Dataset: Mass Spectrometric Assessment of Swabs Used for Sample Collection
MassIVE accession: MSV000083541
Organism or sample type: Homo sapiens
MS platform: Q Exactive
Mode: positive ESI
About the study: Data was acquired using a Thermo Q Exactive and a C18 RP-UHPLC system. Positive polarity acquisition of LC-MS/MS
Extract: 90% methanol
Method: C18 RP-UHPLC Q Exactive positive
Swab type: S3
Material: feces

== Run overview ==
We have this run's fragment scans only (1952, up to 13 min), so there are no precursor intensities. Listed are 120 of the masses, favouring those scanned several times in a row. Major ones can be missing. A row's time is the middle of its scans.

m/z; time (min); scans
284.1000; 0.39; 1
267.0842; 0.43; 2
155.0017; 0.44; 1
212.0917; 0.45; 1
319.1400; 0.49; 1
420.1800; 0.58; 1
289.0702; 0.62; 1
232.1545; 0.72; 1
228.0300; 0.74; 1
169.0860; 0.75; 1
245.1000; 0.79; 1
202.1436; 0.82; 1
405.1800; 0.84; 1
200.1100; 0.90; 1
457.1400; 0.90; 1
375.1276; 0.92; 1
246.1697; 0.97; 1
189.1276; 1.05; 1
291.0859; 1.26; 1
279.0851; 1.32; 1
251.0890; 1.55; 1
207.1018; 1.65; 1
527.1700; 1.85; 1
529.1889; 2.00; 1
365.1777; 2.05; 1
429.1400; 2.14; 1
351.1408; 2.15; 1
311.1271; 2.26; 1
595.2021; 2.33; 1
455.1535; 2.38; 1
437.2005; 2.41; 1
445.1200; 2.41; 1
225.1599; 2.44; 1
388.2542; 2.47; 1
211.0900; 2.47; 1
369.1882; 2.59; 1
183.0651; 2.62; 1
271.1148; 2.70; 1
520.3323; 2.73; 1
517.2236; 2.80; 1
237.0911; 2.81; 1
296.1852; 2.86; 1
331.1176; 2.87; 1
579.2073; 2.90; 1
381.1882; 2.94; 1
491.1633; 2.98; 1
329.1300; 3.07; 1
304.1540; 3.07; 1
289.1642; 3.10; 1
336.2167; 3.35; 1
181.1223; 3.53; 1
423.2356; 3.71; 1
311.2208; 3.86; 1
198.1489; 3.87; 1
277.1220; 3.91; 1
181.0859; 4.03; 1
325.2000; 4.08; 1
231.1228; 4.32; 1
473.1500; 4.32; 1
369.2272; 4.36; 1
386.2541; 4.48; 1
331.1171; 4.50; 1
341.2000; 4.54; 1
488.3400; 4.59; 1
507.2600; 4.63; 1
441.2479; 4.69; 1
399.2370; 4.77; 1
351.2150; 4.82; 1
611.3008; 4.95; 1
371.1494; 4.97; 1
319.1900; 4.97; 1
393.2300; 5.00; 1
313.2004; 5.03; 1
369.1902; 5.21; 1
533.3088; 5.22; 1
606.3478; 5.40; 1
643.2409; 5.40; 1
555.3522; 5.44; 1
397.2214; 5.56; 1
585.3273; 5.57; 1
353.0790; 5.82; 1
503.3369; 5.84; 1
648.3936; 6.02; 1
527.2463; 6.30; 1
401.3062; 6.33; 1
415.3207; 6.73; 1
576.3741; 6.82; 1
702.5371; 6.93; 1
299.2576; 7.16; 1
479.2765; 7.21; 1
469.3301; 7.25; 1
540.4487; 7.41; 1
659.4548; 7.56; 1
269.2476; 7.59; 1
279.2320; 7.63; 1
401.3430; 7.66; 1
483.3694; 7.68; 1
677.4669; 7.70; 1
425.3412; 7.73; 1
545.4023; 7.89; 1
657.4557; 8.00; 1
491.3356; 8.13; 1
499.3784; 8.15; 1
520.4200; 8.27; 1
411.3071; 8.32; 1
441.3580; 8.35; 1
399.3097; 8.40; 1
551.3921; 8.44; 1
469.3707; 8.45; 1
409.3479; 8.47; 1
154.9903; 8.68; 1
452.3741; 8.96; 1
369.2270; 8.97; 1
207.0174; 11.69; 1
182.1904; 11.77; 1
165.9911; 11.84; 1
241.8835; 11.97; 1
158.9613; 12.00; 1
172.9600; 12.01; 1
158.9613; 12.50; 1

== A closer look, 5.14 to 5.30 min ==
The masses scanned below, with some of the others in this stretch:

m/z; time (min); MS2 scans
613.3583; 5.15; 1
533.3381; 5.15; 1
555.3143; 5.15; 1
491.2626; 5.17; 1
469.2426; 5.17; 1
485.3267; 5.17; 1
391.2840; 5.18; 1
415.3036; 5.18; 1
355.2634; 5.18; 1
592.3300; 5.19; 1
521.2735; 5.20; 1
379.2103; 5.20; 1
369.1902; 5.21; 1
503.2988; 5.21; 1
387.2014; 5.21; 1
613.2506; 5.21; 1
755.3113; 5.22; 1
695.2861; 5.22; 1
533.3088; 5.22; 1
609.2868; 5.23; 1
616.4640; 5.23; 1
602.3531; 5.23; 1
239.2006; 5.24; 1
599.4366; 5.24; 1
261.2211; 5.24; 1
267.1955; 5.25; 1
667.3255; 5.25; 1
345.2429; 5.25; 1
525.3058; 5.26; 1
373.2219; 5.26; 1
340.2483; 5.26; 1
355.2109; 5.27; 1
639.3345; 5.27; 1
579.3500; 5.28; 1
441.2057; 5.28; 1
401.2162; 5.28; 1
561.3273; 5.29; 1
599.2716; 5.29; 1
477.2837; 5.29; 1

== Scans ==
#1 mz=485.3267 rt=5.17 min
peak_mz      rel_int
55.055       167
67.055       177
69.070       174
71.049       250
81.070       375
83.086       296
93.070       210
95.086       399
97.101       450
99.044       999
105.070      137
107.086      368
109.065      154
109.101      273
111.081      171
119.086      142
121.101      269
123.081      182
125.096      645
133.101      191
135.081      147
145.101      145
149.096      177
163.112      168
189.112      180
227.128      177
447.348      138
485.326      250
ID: The ion is C30H45O5+.
Peak formulas, by exact mass: 485.326: precursor; 227.128: C12H19O4+; 189.112: C9H17O4+; 163.112: C11H15O+; 149.096: C10H13O+; 145.101: C11H13+; 135.081: C9H11O+; 123.081: C8H11O+; 119.086: C9H11+; 111.081: C7H11O+; 109.101: C8H13+; 109.065: C7H9O+; 107.086: C8H11+; 105.070: C8H9+; 99.044: C5H7O2+; 97.101: C7H13+; 95.086: C7H11+; 93.070: C7H9+; 83.086: C6H11+; 81.070: C6H9+; 71.049: C4H7O+; 69.070: C5H9+; 67.055: C5H7+; 55.055: C4H7+

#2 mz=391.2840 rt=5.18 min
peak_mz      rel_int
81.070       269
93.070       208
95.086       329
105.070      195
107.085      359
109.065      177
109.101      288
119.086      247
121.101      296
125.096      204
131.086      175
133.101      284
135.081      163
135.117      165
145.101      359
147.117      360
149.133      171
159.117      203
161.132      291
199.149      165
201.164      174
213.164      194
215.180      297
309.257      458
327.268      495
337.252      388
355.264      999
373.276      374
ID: The ion is C24H39O4+. Likely class: Steroids and steroid derivatives.
Peak formulas, by exact mass: 355.264: C24H35O2+ (loss of 2 H2O); 337.252: C24H33O+ (loss of 3 H2O); 327.268: C23H35O+ (loss of CH2O2 + H2O); 309.257: C23H33+; 215.180: C16H23+ (loss of C8H16O4); 213.164: C16H21+ (loss of C8H18O4); 201.164: C15H21+ (loss of C9H18O4); 199.149: C15H19+ (loss of C9H20O4); 161.132: C12H17+; 159.117: C12H15+; 149.133: C11H17+; 147.117: C11H15+; 145.101: C11H13+; 135.117: C10H15+; 135.081: C9H11O+; 131.086: C10H11+; 119.086: C9H11+; 109.101: C8H13+; 109.065: C7H9O+; 107.085: C8H11+; 105.070: C8H9+; 95.086: C7H11+; 93.070: C7H9+; 81.070: C6H9+

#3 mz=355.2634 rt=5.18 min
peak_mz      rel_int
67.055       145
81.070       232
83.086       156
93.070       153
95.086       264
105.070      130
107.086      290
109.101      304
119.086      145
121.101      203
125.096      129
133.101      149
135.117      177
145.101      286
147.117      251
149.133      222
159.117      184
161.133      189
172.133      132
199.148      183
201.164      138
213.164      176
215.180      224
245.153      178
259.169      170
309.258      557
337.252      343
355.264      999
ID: The ion is C24H35O2+. Likely class: Steroids and steroid derivatives. May be an in-source fragment.
Peak formulas, by exact mass: 355.264: precursor; 337.252: C24H33O+ (loss of H2O); 309.258: C23H33+ (loss of CH2O2); 259.169: C17H23O2+ (loss of C7H12); 245.153: C16H21O2+ (loss of C8H14); 215.180: C16H23+ (loss of C8H12O2); 213.164: C16H21+ (loss of C8H14O2); 201.164: C15H21+ (loss of C9H14O2); 199.148: C15H19+ (loss of C9H16O2); 161.133: C12H17+ (loss of C12H18O2); 159.117: C12H15+ (loss of C12H20O2); 149.133: C11H17+; 147.117: C11H15+; 145.101: C11H13+; 135.117: C10H15+; 119.086: C9H11+; 109.101: C8H13+; 107.086: C8H11+; 105.070: C8H9+; 95.086: C7H11+; 93.070: C7H9+; 83.086: C6H11+; 81.070: C6H9+; 67.055: C5H7+

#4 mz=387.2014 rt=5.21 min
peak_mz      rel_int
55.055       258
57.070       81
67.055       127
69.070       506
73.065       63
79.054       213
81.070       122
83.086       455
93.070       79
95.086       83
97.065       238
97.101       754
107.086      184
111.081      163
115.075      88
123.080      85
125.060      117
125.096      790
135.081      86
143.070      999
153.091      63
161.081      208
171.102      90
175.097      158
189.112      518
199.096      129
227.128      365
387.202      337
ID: The ion is C19H31O8+.
Peak formulas, by exact mass: 387.202: precursor; 227.128: C12H19O4+ (loss of C7H12O4); 199.096: C10H15O4+ (loss of C9H16O4); 189.112: C9H17O4+ (loss of C10H14O4); 175.097: C8H15O4+; 171.102: C9H15O3+; 161.081: C7H13O4+; 153.091: C9H13O2+; 143.070: C7H11O3+; 135.081: C9H11O+; 125.060: C7H9O2+; 123.080: C8H11O+; 115.075: C6H11O2+; 111.081: C7H11O+; 107.086: C8H11+; 97.101: C7H13+; 97.065: C6H9O+; 95.086: C7H11+; 93.070: C7H9+; 83.086: C6H11+; 81.070: C6H9+; 79.054: C6H7+; 73.065: C4H9O+; 69.070: C5H9+; 67.055: C5H7+; 57.070: C4H9+; 55.055: C4H7+

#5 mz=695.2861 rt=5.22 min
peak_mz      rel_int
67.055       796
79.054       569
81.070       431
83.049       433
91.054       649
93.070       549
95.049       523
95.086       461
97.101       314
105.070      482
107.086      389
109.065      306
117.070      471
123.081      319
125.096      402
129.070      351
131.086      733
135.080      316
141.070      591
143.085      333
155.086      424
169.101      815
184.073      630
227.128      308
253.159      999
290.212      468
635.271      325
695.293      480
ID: Candidate ion formulas, none certain: C29H47N2O17+ 0.57; C41H43O10+ 0.25. If C29H47N2O17+: fragment formulas: 290.212 C18H28NO2+, 253.159 C18H21O+, 227.128 C12H19O4+, 169.101 C13H13+, 155.086 C12H11+, 143.085 C11H11+, 141.070 C11H9+, 135.080 C9H11O+, 131.086 C10H11+, 129.070 C10H9+, 123.081 C8H11O+, 117.070 C9H9+, 109.065 C7H9O+, 107.086 C8H11+, 105.070 C8H9+, 97.101 C7H13+, 95.086 C7H11+, 95.049 C6H7O+, 93.070 C7H9+, 91.054 C7H7+, 83.049 C5H7O+, 81.070 C6H9+, 79.054 C6H7+, 67.055 C5H7+.

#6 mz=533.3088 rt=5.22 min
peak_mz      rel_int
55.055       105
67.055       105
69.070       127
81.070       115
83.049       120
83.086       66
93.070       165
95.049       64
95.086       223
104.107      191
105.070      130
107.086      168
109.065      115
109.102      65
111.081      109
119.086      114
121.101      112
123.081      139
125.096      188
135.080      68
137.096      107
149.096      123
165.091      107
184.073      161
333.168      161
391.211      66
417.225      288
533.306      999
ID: Low-mass fragments fit 149.096 C10H13O+, 137.096 C9H13O+, 135.080 C9H11O+, 123.081 C8H11O+, 119.086 C9H11+, 111.081 C7H11O+, 109.102 C8H13+, 109.065 C7H9O+, 107.086 C8H11+, 105.070 C8H9+, 104.107 C5H14NO+, 95.086 C7H11+, 95.049 C6H7O+, 93.070 C7H9+, 83.086 C6H11+, 83.049 C5H7O+, 81.070 C6H9+, 69.070 C5H9+, 67.055 C5H7+, 55.055 C4H7+. Often a marker: 104.107 (choline); isomers are possible.

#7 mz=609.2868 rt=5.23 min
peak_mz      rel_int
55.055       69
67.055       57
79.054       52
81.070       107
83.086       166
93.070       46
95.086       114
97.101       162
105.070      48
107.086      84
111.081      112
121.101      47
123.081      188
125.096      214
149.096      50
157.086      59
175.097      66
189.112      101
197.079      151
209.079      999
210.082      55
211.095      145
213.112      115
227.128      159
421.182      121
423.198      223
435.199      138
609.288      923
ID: Low-mass fragments fit 157.086 C8H13O3+, 149.096 C10H13O+, 123.081 C8H11O+, 111.081 C7H11O+, 107.086 C8H11+, 97.101 C7H13+, 95.086 C7H11+, 83.086 C6H11+, 81.070 C6H9+, 79.054 C6H7+, 67.055 C5H7+, 55.055 C4H7+. Candidate ion formulas, none certain: C29H46NaO12+ 0.19.

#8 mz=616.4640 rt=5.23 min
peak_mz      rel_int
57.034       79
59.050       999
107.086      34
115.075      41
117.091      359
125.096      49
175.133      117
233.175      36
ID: [M+NH4]+ of C30H62O11, probably PPG (10), CC(O)COC(C)COC(C)COC(C)COC(C)COC(C)COC(C)COC(C)COC(C)COC(C)CO. Likely class: Organooxygen compounds.
Peak formulas, by exact mass: 175.133: C9H19O3+; 117.091: C6H13O2+; 115.075: C6H11O2+; 59.050: C3H7O+; 57.034: C3H5O+
Possible structures for C30H62O11 [M+NH4]+ (probability): PPG (10), CC(O)COC(C)COC(C)COC(C)COC(C)COC(C)COC(C)COC(C)COC(C)COC(C)CO, p=0.80; CC(O)COC(C)COC(C)COC(C)COC(C)COCC(C)OCC(C)OCC(C)OCC(C)OCC(C)O, p=0.06; other, p=0.14

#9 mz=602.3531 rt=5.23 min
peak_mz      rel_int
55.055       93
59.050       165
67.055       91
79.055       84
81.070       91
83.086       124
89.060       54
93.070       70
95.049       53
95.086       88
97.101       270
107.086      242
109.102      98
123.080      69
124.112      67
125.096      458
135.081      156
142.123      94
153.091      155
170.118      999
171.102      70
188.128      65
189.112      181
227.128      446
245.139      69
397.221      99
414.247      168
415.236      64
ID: Tentative composition C30H52NO11+.
Peak formulas, by exact mass: 397.221: C21H33O7+; 245.139: C12H21O5+; 227.128: C12H19O4+; 189.112: C9H17O4+; 188.128: C9H18NO3+; 171.102: C9H15O3+; 170.118: C9H16NO2+; 153.091: C9H13O2+; 142.123: C8H16NO+; 135.081: C9H11O+; 124.112: C8H14N+; 123.080: C8H11O+; 109.102: C8H13+; 107.086: C8H11+; 97.101: C7H13+; 95.086: C7H11+; 95.049: C6H7O+; 93.070: C7H9+; 89.060: C4H9O2+; 83.086: C6H11+; 81.070: C6H9+; 79.055: C6H7+; 67.055: C5H7+; 59.050: C3H7O+; 55.055: C4H7+

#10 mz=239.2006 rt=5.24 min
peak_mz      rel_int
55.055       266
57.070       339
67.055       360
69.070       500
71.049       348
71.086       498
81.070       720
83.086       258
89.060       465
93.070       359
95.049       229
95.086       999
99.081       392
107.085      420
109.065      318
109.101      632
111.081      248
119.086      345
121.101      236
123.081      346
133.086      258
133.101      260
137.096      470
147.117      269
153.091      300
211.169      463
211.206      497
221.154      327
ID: The ion is C15H27O2+.
Peak formulas, by exact mass: 211.206: C14H27O+ (loss of CO); 211.169: C13H23O2+ (loss of C2H4); 153.091: C9H13O2+ (loss of C6H14); 137.096: C9H13O+ (loss of C6H14O); 123.081: C8H11O+ (loss of C7H16O); 119.086: C9H11+; 111.081: C7H11O+ (loss of C8H16O); 109.101: C8H13+ (loss of C7H14O2); 109.065: C7H9O+ (loss of C8H18O); 107.085: C8H11+ (loss of C7H16O2); 99.081: C6H11O+ (loss of C9H16O); 95.086: C7H11+ (loss of C8H16O2); 95.049: C6H7O+ (loss of C9H20O); 93.070: C7H9+ (loss of C8H18O2); 83.086: C6H11+ (loss of C9H16O2); 81.070: C6H9+ (loss of C9H18O2); 71.086: C5H11+ (loss of C10H16O2); 71.049: C4H7O+ (loss of C11H20O); 69.070: C5H9+ (loss of C10H18O2); 67.055: C5H7+ (loss of C10H20O2); 57.070: C4H9+ (loss of C11H18O2); 55.055: C4H7+ (loss of C11H20O2)

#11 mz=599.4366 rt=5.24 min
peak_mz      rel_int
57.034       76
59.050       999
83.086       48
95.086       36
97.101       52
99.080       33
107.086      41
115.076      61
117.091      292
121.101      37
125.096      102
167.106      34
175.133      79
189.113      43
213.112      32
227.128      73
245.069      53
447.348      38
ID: Comes out with scan 8, and the two masses fit one molecule, C30H62O11, as [M+NH4]+ there and [M+H]+ here. Tentative: PPG (10) (C30H62O11, [M+H]+), CC(CO)OCC(C)OCC(C)OCC(C)OCC(C)OCC(C)OCC(C)OCC(C)OCC(C)OCC(C)O, or a close isomer.
Peak formulas, by exact mass: 175.133: C9H19O3+; 117.091: C6H13O2+; 115.076: C6H11O2+; 99.080: C6H11O+; 59.050: C3H7O+; 57.034: C3H5O+

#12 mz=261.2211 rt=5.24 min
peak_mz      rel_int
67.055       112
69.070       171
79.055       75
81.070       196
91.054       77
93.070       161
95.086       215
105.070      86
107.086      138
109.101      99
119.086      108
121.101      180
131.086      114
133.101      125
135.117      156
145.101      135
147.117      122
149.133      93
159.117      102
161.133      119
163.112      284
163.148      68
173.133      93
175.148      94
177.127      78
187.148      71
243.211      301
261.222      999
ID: The ion is C18H29O+.
Peak formulas, by exact mass: 261.222: precursor; 243.211: C18H27+ (loss of H2O); 187.148: C14H19+ (loss of C4H10O); 177.127: C12H17O+ (loss of C6H12); 175.148: C13H19+ (loss of C5H10O); 173.133: C13H17+ (loss of C5H12O); 163.148: C12H19+ (loss of C6H10O); 163.112: C11H15O+ (loss of C7H14); 161.133: C12H17+ (loss of C6H12O); 159.117: C12H15+ (loss of C6H14O); 149.133: C11H17+ (loss of C7H12O); 147.117: C11H15+ (loss of C7H14O); 145.101: C11H13+ (loss of C7H16O); 135.117: C10H15+ (loss of C8H14O); 131.086: C10H11+ (loss of C8H18O); 119.086: C9H11+ (loss of C9H18O); 109.101: C8H13+ (loss of C10H16O); 107.086: C8H11+ (loss of C10H18O); 105.070: C8H9+ (loss of C10H20O); 95.086: C7H11+ (loss of C11H18O); 93.070: C7H9+ (loss of C11H20O); 91.054: C7H7+ (loss of C11H22O); 81.070: C6H9+ (loss of C12H20O); 79.055: C6H7+ (loss of C12H22O); 69.070: C5H9+ (loss of C13H20O); 67.055: C5H7+ (loss of C13H22O)

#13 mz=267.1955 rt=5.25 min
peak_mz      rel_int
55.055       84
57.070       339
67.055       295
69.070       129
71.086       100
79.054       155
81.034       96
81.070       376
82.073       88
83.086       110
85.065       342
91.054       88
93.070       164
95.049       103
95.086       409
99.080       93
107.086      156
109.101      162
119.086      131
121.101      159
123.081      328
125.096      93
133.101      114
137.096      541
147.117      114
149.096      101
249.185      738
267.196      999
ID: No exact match. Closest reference: FA 18:3;O ([M+H]+ 295.2268), shifted by -28.0313 (-C2H4). Likely C16H26O3, observed as [M+H]+. Probably C2H4 fewer (chain two carbons shorter); the site is not known. The scaffold is a hypothesis.
Peak formulas, by exact mass: 267.196: precursor; 249.185: C16H25O2+ (loss of H2O); 147.117: C11H15+ (loss of C5H12O3); 137.096: C9H13O+ (loss of C7H14O2); 123.081: C8H11O+ (loss of C8H16O2); 119.086: C9H11+ (loss of C7H16O3); 109.101: C8H13+ (loss of C8H14O3); 107.086: C8H11+ (loss of C8H16O3); 99.080: C6H11O+ (loss of C10H16O2); 95.086: C7H11+ (loss of C9H16O3); 95.049: C6H7O+ (loss of C10H20O2); 93.070: C7H9+ (loss of C9H18O3); 91.054: C7H7+ (loss of C9H20O3); 85.065: C5H9O+ (loss of C11H18O2); 83.086: C6H11+ (loss of C10H16O3); 81.070: C6H9+ (loss of C10H18O3); 81.034: C5H5O+ (loss of C11H22O2); 79.054: C6H7+ (loss of C10H20O3); 71.086: C5H11+ (loss of C11H16O3); 69.070: C5H9+ (loss of C11H18O3); 67.055: C5H7+; 57.070: C4H9+; 55.055: C4H7+

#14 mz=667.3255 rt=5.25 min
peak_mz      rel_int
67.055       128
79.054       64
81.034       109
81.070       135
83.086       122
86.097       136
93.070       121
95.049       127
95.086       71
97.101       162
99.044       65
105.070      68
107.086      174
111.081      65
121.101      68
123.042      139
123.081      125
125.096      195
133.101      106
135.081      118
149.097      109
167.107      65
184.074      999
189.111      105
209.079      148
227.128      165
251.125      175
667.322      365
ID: Low-mass fragments fit 149.097 C10H13O+, 135.081 C9H11O+, 123.081 C8H11O+, 111.081 C7H11O+, 107.086 C8H11+, 105.070 C8H9+, 99.044 C5H7O2+, 97.101 C7H13+, 95.086 C7H11+, 95.049 C6H7O+, 93.070 C7H9+, 86.097 C5H12N+, 83.086 C6H11+, 81.070 C6H9+, 81.034 C5H5O+, 79.054 C6H7+, 67.055 C5H7+.

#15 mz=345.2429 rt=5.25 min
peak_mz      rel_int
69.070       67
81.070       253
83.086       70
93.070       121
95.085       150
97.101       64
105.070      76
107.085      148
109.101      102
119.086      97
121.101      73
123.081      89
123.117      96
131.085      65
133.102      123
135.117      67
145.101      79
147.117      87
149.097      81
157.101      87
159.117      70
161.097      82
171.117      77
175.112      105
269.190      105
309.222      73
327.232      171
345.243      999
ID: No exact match. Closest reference: FA 18:4;O ([M+H-H2O]+ 275.2006), shifted by +70.0419 (+C4H6O). Ion formula C22H33O3+. The link is tentative.
Peak formulas, by exact mass: 345.243: precursor; 327.232: C22H31O2+ (loss of H2O); 175.112: C12H15O+ (loss of C10H18O2); 171.117: C13H15+ (loss of C9H18O3); 161.097: C11H13O+ (loss of C11H20O2); 159.117: C12H15+ (loss of C10H18O3); 157.101: C12H13+ (loss of C10H20O3); 149.097: C10H13O+ (loss of C12H20O2); 147.117: C11H15+ (loss of C11H18O3); 145.101: C11H13+; 135.117: C10H15+; 131.085: C10H11+; 123.117: C9H15+; 123.081: C8H11O+; 119.086: C9H11+; 109.101: C8H13+; 107.085: C8H11+; 105.070: C8H9+; 97.101: C7H13+; 95.085: C7H11+; 93.070: C7H9+; 83.086: C6H11+; 81.070: C6H9+; 69.070: C5H9+

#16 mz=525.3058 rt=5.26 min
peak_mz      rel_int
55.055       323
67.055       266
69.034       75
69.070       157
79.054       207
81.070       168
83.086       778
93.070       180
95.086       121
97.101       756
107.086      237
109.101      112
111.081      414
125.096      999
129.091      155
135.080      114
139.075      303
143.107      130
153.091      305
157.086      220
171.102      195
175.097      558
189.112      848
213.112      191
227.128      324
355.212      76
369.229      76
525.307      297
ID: Candidate ion formulas, none certain: C28H45O9+ 0.87. If C28H45O9+: peaks explained: 369.229 C20H33O6+, 355.212 C19H31O6+, 227.128 C12H19O4+, 213.112 C11H17O4+, 189.112 C9H17O4+, 175.097 C8H15O4+, 171.102 C9H15O3+, 157.086 C8H13O3+, 153.091 C9H13O2+, 143.107 C8H15O2+, 139.075 C8H11O2+, 135.080 C9H11O+, 129.091 C7H13O2+, 111.081 C7H11O+, 109.101 C8H13+, 107.086 C8H11+, 97.101 C7H13+, 95.086 C7H11+, 93.070 C7H9+, 83.086 C6H11+, 81.070 C6H9+, 79.054 C6H7+, 69.070 C5H9+, 69.034 C4H5O+, 67.055 C5H7+, 55.055 C4H7+.

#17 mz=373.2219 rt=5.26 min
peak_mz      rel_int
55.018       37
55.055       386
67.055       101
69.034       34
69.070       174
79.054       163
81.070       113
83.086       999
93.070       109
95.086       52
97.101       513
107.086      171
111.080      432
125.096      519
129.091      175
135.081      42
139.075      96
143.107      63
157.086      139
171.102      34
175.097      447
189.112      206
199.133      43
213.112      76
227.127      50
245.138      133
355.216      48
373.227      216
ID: Tentative composition C19H33O7+.
Peak formulas, by exact mass: 373.227: precursor; 245.138: C12H21O5+ (loss of C7H12O2); 227.127: C12H19O4+ (loss of C7H14O3); 213.112: C11H17O4+ (loss of C8H16O3); 199.133: C11H19O3+ (loss of C8H14O4); 189.112: C9H17O4+ (loss of C10H16O3); 175.097: C8H15O4+ (loss of C11H18O3); 157.086: C8H13O3+; 143.107: C8H15O2+; 139.075: C8H11O2+; 135.081: C9H11O+; 129.091: C7H13O2+; 111.080: C7H11O+; 107.086: C8H11+; 97.101: C7H13+; 95.086: C7H11+; 93.070: C7H9+; 83.086: C6H11+; 81.070: C6H9+; 79.054: C6H7+; 69.070: C5H9+; 67.055: C5H7+; 55.055: C4H7+

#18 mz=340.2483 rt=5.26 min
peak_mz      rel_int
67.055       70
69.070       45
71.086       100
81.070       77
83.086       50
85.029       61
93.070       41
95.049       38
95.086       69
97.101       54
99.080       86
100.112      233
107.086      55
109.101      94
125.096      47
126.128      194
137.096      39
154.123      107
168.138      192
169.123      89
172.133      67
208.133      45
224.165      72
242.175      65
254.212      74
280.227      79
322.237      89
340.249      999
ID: The ion is C19H34NO4+.
Peak formulas, by exact mass: 340.249: precursor; 322.237: C19H32NO3+ (loss of H2O); 280.227: C17H30NO2+ (loss of C2H4O2); 254.212: C15H28NO2+ (loss of C4H6O2); 242.175: C13H24NO3+ (loss of C6H10O); 224.165: C13H22NO2+ (loss of C6H12O2); 208.133: C12H18NO2+ (loss of C7H16O2); 172.133: C9H18NO2+ (loss of C10H16O2); 169.123: C10H17O2+ (loss of C9H17NO2); 168.138: C10H18NO+ (loss of C9H16O3); 154.123: C9H16NO+ (loss of C10H18O3); 137.096: C9H13O+; 126.128: C8H16N+; 109.101: C8H13+; 107.086: C8H11+; 100.112: C6H14N+; 99.080: C6H11O+; 97.101: C7H13+; 95.086: C7H11+; 95.049: C6H7O+; 93.070: C7H9+; 85.029: C4H5O2+; 83.086: C6H11+; 81.070: C6H9+; 71.086: C5H11+; 69.070: C5H9+; 67.055: C5H7+

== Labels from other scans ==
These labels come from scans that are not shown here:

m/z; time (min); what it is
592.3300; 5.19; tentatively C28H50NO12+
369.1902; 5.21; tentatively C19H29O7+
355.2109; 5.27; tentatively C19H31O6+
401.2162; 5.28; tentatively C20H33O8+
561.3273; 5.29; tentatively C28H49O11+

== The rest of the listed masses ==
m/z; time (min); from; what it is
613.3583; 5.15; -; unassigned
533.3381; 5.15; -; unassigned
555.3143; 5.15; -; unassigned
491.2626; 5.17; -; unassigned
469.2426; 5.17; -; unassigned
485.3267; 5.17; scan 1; C30H45O5+
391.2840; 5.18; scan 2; C24H39O4+
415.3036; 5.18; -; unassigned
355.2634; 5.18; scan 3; C24H35O2+
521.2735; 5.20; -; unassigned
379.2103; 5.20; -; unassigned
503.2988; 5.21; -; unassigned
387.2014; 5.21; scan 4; C19H31O8+
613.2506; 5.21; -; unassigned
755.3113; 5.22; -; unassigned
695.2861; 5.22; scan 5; unassigned
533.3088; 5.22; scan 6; unassigned
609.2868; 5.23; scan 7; unassigned
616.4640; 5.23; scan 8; likely PPG (10), C30H62O11 [M+NH4]+, usually a lab contaminant
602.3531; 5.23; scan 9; tentatively C30H52NO11+
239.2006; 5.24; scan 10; C15H27O2+
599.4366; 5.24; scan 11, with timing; probably [M+H]+ of the molecule that gives 616.4640 (likely PPG (10)), usually a lab contaminant
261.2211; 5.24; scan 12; C18H29O+
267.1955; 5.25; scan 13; probably C16H26O3 [M+H]+
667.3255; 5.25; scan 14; unassigned
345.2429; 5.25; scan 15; C22H33O3+
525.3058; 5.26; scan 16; unassigned
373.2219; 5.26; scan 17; tentatively C19H33O7+
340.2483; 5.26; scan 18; C19H34NO4+
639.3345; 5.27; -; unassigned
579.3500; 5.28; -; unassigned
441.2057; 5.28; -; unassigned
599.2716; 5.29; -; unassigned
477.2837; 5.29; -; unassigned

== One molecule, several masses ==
- At 5.23 min, 2 masses probably come from one molecule, likely PPG (10) (C30H62O11), usually a lab contaminant: 616.4640 [M+NH4]+ and 599.4366 [M+H]+.